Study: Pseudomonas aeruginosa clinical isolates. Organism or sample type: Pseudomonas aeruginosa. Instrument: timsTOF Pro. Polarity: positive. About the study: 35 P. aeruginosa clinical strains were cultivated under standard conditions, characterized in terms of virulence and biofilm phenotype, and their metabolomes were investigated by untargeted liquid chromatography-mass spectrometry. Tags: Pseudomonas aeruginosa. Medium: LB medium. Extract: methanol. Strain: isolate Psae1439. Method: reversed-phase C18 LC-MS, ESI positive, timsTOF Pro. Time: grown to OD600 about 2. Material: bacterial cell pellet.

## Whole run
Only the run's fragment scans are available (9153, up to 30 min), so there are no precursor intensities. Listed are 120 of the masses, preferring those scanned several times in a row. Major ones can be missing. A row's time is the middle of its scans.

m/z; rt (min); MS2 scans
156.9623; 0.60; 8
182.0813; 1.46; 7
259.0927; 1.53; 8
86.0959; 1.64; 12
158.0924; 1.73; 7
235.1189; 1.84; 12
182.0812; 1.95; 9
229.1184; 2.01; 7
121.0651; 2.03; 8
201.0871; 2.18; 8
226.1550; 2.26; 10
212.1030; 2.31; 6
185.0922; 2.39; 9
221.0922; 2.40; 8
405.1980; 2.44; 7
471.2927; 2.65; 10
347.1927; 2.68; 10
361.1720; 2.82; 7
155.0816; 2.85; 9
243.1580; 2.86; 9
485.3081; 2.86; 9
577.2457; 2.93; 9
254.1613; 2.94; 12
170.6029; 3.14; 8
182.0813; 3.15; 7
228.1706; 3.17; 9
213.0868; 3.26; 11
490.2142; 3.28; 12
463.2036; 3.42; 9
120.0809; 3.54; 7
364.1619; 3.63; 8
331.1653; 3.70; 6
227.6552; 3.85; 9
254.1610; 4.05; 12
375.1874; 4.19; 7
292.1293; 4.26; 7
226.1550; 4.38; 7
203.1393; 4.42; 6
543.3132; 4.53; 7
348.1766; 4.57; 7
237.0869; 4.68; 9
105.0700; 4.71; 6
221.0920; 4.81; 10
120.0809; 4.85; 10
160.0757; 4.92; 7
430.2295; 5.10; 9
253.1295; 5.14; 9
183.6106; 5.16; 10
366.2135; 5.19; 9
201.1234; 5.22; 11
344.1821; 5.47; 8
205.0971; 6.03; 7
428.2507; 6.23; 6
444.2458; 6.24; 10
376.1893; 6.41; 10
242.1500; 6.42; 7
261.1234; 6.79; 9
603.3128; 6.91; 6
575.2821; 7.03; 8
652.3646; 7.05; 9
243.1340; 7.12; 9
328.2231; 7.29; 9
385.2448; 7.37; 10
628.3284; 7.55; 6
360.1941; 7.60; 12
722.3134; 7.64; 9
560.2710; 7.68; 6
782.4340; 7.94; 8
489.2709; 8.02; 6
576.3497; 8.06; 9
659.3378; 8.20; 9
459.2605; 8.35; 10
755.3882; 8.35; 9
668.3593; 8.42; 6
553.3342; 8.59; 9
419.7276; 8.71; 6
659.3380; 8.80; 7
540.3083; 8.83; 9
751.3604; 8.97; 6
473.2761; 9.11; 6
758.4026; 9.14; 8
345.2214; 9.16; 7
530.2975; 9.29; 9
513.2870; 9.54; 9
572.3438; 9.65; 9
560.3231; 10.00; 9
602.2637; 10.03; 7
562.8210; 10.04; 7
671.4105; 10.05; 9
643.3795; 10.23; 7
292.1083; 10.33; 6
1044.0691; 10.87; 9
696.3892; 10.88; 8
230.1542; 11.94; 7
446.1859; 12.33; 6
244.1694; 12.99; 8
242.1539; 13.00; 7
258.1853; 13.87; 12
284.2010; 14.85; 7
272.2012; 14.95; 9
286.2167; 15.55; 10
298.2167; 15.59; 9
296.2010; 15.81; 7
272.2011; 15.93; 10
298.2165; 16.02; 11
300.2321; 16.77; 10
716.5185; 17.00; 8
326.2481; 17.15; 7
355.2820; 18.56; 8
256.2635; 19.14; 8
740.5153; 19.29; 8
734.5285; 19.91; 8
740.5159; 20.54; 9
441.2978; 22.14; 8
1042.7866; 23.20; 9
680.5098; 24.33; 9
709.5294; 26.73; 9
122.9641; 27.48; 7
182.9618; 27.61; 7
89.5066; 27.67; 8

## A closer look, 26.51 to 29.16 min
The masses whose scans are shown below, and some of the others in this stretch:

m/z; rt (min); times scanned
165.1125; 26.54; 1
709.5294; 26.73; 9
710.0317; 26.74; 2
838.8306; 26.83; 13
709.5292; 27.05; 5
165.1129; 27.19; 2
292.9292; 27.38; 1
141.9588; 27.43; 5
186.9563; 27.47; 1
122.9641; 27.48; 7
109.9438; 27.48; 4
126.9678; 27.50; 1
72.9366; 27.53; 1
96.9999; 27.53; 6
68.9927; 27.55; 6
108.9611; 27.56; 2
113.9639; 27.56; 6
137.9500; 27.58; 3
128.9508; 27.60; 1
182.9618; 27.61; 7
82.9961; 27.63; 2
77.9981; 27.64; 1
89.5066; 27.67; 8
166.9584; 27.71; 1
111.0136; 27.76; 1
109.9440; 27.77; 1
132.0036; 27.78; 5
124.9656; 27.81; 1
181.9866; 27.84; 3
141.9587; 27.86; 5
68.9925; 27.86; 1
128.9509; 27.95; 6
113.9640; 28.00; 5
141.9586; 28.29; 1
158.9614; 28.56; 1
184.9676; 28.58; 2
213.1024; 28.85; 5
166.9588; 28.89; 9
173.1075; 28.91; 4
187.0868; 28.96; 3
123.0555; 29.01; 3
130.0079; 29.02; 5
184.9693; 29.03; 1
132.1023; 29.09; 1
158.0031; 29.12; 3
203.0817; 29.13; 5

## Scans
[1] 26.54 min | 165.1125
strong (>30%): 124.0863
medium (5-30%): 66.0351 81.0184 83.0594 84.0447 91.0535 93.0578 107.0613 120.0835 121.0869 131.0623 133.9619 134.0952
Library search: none. No formula scored well. Fragments with one fitting formula: 124.0863 C6H10N3+.

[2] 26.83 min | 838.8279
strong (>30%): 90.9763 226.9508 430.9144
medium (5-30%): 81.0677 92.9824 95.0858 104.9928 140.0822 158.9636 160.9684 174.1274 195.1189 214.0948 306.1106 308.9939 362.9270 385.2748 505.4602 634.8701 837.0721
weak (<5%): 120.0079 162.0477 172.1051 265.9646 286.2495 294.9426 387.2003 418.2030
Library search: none. No formula scored well. Fragments with one fitting formula: 174.1274 C12H16N+, 95.0858 C7H11+.

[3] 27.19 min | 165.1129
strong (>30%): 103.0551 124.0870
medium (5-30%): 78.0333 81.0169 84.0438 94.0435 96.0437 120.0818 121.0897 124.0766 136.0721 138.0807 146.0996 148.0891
Best ion formula, uncertain: C8H13N4+. A better scan would help confirm this. (p = 0.82).
Assigned peaks: m/z 78.0333 C5H4N+ (C3H9N3 lost); m/z 124.0870 C6H10N3+ (C2H3N lost)

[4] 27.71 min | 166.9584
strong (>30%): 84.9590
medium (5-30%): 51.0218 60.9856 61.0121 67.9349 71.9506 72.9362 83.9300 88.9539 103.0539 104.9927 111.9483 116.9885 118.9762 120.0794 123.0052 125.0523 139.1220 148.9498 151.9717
Likely inorganic or metal-containing ion. A better scan would help confirm this. (p = 0.69)

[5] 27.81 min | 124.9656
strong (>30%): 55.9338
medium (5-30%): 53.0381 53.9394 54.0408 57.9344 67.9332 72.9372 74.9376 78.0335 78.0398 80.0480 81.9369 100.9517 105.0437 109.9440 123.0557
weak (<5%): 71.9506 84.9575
Likely inorganic or metal-containing ion. (p = 0.80)

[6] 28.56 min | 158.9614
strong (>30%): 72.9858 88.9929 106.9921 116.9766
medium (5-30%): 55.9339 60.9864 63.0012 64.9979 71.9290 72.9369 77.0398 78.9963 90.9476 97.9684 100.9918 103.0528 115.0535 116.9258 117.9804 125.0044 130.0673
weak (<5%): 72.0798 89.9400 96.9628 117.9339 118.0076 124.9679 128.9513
Likely salt cluster ion. (p = 0.80)

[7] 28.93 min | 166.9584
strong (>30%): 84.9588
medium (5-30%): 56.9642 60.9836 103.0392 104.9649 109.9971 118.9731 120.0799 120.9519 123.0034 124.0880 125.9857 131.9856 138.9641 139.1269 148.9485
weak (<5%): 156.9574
Likely inorganic or metal-containing ion. (p = 0.80)

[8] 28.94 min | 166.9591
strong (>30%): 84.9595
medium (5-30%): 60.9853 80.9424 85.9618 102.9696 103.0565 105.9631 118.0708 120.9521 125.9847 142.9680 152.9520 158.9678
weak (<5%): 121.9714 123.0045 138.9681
Likely inorganic or metal-containing ion. (p = 0.80)

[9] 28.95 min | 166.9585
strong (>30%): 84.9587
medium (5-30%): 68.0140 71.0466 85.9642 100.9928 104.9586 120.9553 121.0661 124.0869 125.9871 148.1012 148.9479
Likely inorganic or metal-containing ion. A better scan would help confirm this. (p = 0.78)

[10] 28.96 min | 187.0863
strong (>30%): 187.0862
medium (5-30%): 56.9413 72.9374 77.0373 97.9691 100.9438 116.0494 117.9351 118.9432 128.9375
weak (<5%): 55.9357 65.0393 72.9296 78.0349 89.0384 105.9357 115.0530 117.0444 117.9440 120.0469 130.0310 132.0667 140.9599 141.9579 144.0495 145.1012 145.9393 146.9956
Best ion formula, uncertain: C11H11N2O+.

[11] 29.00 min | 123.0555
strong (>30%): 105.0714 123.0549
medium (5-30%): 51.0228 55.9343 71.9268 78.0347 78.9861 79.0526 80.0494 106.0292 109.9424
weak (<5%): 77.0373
Composition C6H7N2O+; not identified further. A better scan would help confirm this.

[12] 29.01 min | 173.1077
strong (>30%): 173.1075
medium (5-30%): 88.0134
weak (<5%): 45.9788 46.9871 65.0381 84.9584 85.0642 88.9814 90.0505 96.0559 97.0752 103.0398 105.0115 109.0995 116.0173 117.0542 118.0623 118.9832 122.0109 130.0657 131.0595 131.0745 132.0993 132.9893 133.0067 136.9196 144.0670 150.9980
Best ion formula, uncertain: C11H13N2+. A better scan would help confirm this.

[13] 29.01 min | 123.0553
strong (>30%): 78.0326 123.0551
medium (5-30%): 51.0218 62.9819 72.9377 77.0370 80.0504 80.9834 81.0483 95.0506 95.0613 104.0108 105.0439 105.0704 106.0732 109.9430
C6H7N2O+; most likely C6H6N2O as [M+H]+. No structure assigned.

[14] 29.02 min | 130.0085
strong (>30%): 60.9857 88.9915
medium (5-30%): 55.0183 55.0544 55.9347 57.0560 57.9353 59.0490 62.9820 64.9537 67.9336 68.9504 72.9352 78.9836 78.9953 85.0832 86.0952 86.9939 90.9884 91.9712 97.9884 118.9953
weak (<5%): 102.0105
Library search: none. No formula scored well. Fragments with one fitting formula: 55.0183 C3H3O+.

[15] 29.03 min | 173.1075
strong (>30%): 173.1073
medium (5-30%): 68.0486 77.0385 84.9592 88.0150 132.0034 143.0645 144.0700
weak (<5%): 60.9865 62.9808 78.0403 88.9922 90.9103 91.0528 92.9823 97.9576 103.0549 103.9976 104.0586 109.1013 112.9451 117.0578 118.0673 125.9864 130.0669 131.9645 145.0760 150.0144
Best ion formula, uncertain: C11H13N2+.

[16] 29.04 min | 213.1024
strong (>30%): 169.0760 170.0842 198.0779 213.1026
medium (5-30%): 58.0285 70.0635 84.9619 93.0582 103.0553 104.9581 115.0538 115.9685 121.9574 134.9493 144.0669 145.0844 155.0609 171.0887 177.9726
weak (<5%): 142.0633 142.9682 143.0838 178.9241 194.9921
C13H13N2O+; most likely C13H12N2O as [M+H]+. No structure assigned. A better scan would help confirm this. (p = 0.88).
Structure candidates for C13H12N2O [M+H]+, most likely first: Harmine, COc1ccc2c(c1)[nH]c1c(C)nccc12 (35%); 6-Methoxyharman, COc1ccc2[nH]c3c(C)nccc3c2c1 (7%); 7-methoxy-1-methyl-2H-pyrido[3,4-b]indole, COc1ccc2c3cc[nH]c(C)c-3nc2c1 (3%); not listed (55%)
Assigned peaks: m/z 58.0285 C2H4NO+ (C11H9N lost); m/z 93.0582 C6H7N+•; m/z 103.0553 C8H7+ (C5H6N2O lost); m/z 115.0538 C9H7+ (C4H6N2O lost); m/z 155.0609 C10H7N2+ (C3H6O lost); m/z 169.0760 C11H9N2+ (C2H4O lost); m/z 170.0842 C11H10N2+•; m/z 213.1026 precursor

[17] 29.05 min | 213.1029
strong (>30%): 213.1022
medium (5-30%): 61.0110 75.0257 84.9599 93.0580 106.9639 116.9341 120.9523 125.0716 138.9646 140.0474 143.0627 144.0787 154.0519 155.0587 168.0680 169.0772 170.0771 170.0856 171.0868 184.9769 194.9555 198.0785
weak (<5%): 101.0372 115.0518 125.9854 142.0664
C13H13N2O+; most likely C13H12N2O as [M+H]+. No structure assigned.

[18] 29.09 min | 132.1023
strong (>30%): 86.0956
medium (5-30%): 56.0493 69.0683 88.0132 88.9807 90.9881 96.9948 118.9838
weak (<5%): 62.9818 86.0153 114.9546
C6H14NO2+; most likely C6H13NO2 as [M+H]+. No structure assigned. (p = 0.81). Class: Carboxylic acids and derivatives. A better scan would help confirm this.
Structure candidates for C6H13NO2 [M+H]+, most likely first: Leucine, CC(C)CC(N)C(=O)O (12%); Norleucine, CCCCC(N)C(=O)O (5%); not listed (83%)
Assigned peaks: m/z 56.0493 C3H6N+ (C3H8O2 lost); m/z 86.0956 C5H12N+ (CH2O2 lost)

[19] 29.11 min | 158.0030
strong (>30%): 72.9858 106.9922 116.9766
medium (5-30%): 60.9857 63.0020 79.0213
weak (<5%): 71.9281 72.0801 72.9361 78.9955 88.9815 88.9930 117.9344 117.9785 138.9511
Likely inorganic or metal-containing ion. (p = 0.80)

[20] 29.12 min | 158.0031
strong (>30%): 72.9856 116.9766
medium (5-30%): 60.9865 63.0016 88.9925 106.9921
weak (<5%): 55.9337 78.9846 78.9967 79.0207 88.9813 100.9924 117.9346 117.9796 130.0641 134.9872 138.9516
Likely inorganic or metal-containing ion. (p = 0.80)

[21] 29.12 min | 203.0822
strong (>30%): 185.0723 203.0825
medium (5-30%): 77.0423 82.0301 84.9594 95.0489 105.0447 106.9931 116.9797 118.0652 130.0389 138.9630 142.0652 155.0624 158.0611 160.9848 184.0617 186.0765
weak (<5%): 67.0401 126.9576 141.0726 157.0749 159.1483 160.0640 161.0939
Composition C11H11N2O2+; not identified further. A better scan would help confirm this.

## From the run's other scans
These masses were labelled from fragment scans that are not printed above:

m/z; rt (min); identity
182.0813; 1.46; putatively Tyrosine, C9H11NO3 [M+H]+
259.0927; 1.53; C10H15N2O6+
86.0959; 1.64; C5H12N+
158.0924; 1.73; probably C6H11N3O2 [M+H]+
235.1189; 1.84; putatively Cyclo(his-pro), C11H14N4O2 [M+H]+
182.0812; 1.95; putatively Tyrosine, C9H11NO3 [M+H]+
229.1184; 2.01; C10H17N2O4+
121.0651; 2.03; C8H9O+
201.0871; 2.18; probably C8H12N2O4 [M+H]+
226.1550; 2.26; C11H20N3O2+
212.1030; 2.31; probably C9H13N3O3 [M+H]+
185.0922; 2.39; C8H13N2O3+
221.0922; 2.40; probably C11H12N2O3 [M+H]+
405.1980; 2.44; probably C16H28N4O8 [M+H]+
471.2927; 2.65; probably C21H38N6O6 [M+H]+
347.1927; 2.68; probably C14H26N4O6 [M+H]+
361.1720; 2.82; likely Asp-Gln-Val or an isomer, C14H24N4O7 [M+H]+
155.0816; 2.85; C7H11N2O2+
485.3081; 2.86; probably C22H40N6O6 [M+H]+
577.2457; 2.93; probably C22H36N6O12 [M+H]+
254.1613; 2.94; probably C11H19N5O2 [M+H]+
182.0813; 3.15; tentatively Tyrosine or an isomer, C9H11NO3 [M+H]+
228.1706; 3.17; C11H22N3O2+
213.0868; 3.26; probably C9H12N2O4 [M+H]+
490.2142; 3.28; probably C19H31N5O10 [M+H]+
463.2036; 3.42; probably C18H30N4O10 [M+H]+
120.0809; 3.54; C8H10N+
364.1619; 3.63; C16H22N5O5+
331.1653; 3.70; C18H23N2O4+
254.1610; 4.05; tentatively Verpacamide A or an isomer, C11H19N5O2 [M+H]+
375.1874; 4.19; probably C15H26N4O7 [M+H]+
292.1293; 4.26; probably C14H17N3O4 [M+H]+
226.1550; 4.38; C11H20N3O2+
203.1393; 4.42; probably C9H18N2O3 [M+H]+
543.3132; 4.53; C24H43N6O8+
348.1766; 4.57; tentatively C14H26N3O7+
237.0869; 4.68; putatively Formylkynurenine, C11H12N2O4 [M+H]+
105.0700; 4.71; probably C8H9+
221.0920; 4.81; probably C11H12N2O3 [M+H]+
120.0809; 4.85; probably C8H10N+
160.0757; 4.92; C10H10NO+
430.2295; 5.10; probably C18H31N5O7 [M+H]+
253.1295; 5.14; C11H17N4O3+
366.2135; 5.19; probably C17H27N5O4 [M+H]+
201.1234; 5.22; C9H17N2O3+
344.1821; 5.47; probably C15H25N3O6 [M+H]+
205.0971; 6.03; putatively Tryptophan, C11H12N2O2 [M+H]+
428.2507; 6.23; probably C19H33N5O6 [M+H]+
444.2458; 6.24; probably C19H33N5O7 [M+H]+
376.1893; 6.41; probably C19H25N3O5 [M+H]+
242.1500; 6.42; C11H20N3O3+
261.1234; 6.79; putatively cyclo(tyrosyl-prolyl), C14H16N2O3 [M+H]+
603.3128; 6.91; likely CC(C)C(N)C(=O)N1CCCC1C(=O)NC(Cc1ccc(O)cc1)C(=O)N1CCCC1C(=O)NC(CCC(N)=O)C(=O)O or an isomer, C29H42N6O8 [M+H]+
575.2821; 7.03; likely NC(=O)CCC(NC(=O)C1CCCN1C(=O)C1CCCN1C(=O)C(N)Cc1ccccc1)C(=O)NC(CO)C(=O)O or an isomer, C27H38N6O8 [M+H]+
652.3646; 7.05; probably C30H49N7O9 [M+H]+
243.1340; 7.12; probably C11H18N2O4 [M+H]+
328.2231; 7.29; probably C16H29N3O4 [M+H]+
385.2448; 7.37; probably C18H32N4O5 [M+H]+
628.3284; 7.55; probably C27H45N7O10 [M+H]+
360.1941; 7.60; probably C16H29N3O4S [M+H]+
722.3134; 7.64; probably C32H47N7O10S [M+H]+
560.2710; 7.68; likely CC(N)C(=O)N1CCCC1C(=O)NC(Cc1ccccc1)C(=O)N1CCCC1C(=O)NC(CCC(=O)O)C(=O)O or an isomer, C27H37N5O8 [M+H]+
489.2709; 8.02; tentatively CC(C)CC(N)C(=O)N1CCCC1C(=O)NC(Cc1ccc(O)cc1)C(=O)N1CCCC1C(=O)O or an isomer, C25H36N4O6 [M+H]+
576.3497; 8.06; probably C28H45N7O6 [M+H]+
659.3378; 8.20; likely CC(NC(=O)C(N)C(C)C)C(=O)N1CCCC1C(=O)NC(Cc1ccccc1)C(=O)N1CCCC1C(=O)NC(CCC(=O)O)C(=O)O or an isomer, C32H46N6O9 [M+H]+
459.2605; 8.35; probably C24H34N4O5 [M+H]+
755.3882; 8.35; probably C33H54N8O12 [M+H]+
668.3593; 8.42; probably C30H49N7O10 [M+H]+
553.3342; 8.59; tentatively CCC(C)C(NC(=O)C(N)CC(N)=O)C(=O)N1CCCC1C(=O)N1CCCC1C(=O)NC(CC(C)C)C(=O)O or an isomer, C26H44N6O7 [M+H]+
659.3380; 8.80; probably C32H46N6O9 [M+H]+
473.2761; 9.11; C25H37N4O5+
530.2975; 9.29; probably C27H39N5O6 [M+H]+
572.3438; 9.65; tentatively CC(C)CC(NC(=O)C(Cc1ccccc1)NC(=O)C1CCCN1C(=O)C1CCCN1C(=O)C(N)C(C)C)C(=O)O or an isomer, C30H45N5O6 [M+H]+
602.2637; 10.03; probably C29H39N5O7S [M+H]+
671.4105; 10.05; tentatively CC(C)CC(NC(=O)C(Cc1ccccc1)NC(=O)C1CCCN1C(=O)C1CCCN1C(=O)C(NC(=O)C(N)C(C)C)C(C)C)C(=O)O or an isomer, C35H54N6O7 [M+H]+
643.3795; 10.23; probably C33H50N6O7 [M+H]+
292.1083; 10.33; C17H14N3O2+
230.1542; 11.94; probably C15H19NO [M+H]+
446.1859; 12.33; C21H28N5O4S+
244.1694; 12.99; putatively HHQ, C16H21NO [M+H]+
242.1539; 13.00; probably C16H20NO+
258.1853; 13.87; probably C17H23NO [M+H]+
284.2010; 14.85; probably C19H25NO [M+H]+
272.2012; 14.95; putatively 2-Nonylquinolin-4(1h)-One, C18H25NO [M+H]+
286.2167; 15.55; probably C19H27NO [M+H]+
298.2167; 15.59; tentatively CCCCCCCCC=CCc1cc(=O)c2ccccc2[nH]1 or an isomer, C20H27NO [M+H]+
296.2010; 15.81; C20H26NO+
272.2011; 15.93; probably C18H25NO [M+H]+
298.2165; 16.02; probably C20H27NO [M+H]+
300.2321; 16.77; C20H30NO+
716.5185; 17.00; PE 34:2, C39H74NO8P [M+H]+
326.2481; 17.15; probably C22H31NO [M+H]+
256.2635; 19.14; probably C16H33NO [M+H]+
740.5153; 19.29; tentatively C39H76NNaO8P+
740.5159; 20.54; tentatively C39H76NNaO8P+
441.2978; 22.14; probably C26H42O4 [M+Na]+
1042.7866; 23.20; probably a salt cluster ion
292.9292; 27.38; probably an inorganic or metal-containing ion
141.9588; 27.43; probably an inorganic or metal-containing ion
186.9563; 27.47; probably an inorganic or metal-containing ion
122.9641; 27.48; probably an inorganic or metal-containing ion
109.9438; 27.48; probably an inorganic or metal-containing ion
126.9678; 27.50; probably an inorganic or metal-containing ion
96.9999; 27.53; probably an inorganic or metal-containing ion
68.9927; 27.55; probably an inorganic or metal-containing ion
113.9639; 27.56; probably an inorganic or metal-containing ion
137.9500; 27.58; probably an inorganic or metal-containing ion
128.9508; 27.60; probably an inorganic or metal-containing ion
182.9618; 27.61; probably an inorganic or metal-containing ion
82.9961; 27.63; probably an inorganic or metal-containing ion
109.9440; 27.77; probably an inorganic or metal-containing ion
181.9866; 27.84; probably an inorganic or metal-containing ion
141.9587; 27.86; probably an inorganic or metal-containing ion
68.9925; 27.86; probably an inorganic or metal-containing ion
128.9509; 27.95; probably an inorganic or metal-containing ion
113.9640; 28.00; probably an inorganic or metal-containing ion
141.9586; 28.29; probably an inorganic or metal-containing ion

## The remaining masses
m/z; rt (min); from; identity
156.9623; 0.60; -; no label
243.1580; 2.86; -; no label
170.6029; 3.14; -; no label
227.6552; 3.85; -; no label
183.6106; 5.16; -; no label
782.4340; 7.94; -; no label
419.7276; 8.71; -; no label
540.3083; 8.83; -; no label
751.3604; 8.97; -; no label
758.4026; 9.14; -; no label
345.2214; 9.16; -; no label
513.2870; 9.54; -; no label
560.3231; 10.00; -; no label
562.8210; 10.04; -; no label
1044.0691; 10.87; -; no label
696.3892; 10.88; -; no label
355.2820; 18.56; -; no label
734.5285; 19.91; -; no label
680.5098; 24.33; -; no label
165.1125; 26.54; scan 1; no label
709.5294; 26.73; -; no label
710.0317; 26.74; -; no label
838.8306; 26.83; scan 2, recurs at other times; no label (perhaps background, or a peak's tail)
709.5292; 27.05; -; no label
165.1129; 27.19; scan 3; tentatively C8H13N4+
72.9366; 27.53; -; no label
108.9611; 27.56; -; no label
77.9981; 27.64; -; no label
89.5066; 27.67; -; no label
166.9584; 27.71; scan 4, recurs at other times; probably an inorganic or metal-containing ion (perhaps background, or a peak's tail)
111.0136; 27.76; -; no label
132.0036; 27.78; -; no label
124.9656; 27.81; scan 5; probably an inorganic or metal-containing ion
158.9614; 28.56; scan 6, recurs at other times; probably a salt cluster ion (perhaps background, or a peak's tail)
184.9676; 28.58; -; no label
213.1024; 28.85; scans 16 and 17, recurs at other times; probably C13H12N2O [M+H]+ (perhaps background, or a peak's tail)
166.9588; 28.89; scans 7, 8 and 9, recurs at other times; probably an inorganic or metal-containing ion (perhaps background, or a peak's tail)
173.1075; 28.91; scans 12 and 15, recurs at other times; tentatively C11H13N2+ (perhaps background, or a peak's tail)
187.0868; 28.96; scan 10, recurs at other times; tentatively C11H11N2O+ (perhaps background, or a peak's tail)
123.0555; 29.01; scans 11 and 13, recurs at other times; probably C6H6N2O [M+H]+ (perhaps background, or a peak's tail)
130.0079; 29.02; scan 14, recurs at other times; no label (perhaps background, or a peak's tail)
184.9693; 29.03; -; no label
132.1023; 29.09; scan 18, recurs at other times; probably C6H13NO2 [M+H]+ (perhaps background, or a peak's tail)
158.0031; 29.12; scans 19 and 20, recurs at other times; probably an inorganic or metal-containing ion (perhaps background, or a peak's tail)
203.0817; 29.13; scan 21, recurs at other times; probably C11H11N2O2+ (perhaps background, or a peak's tail)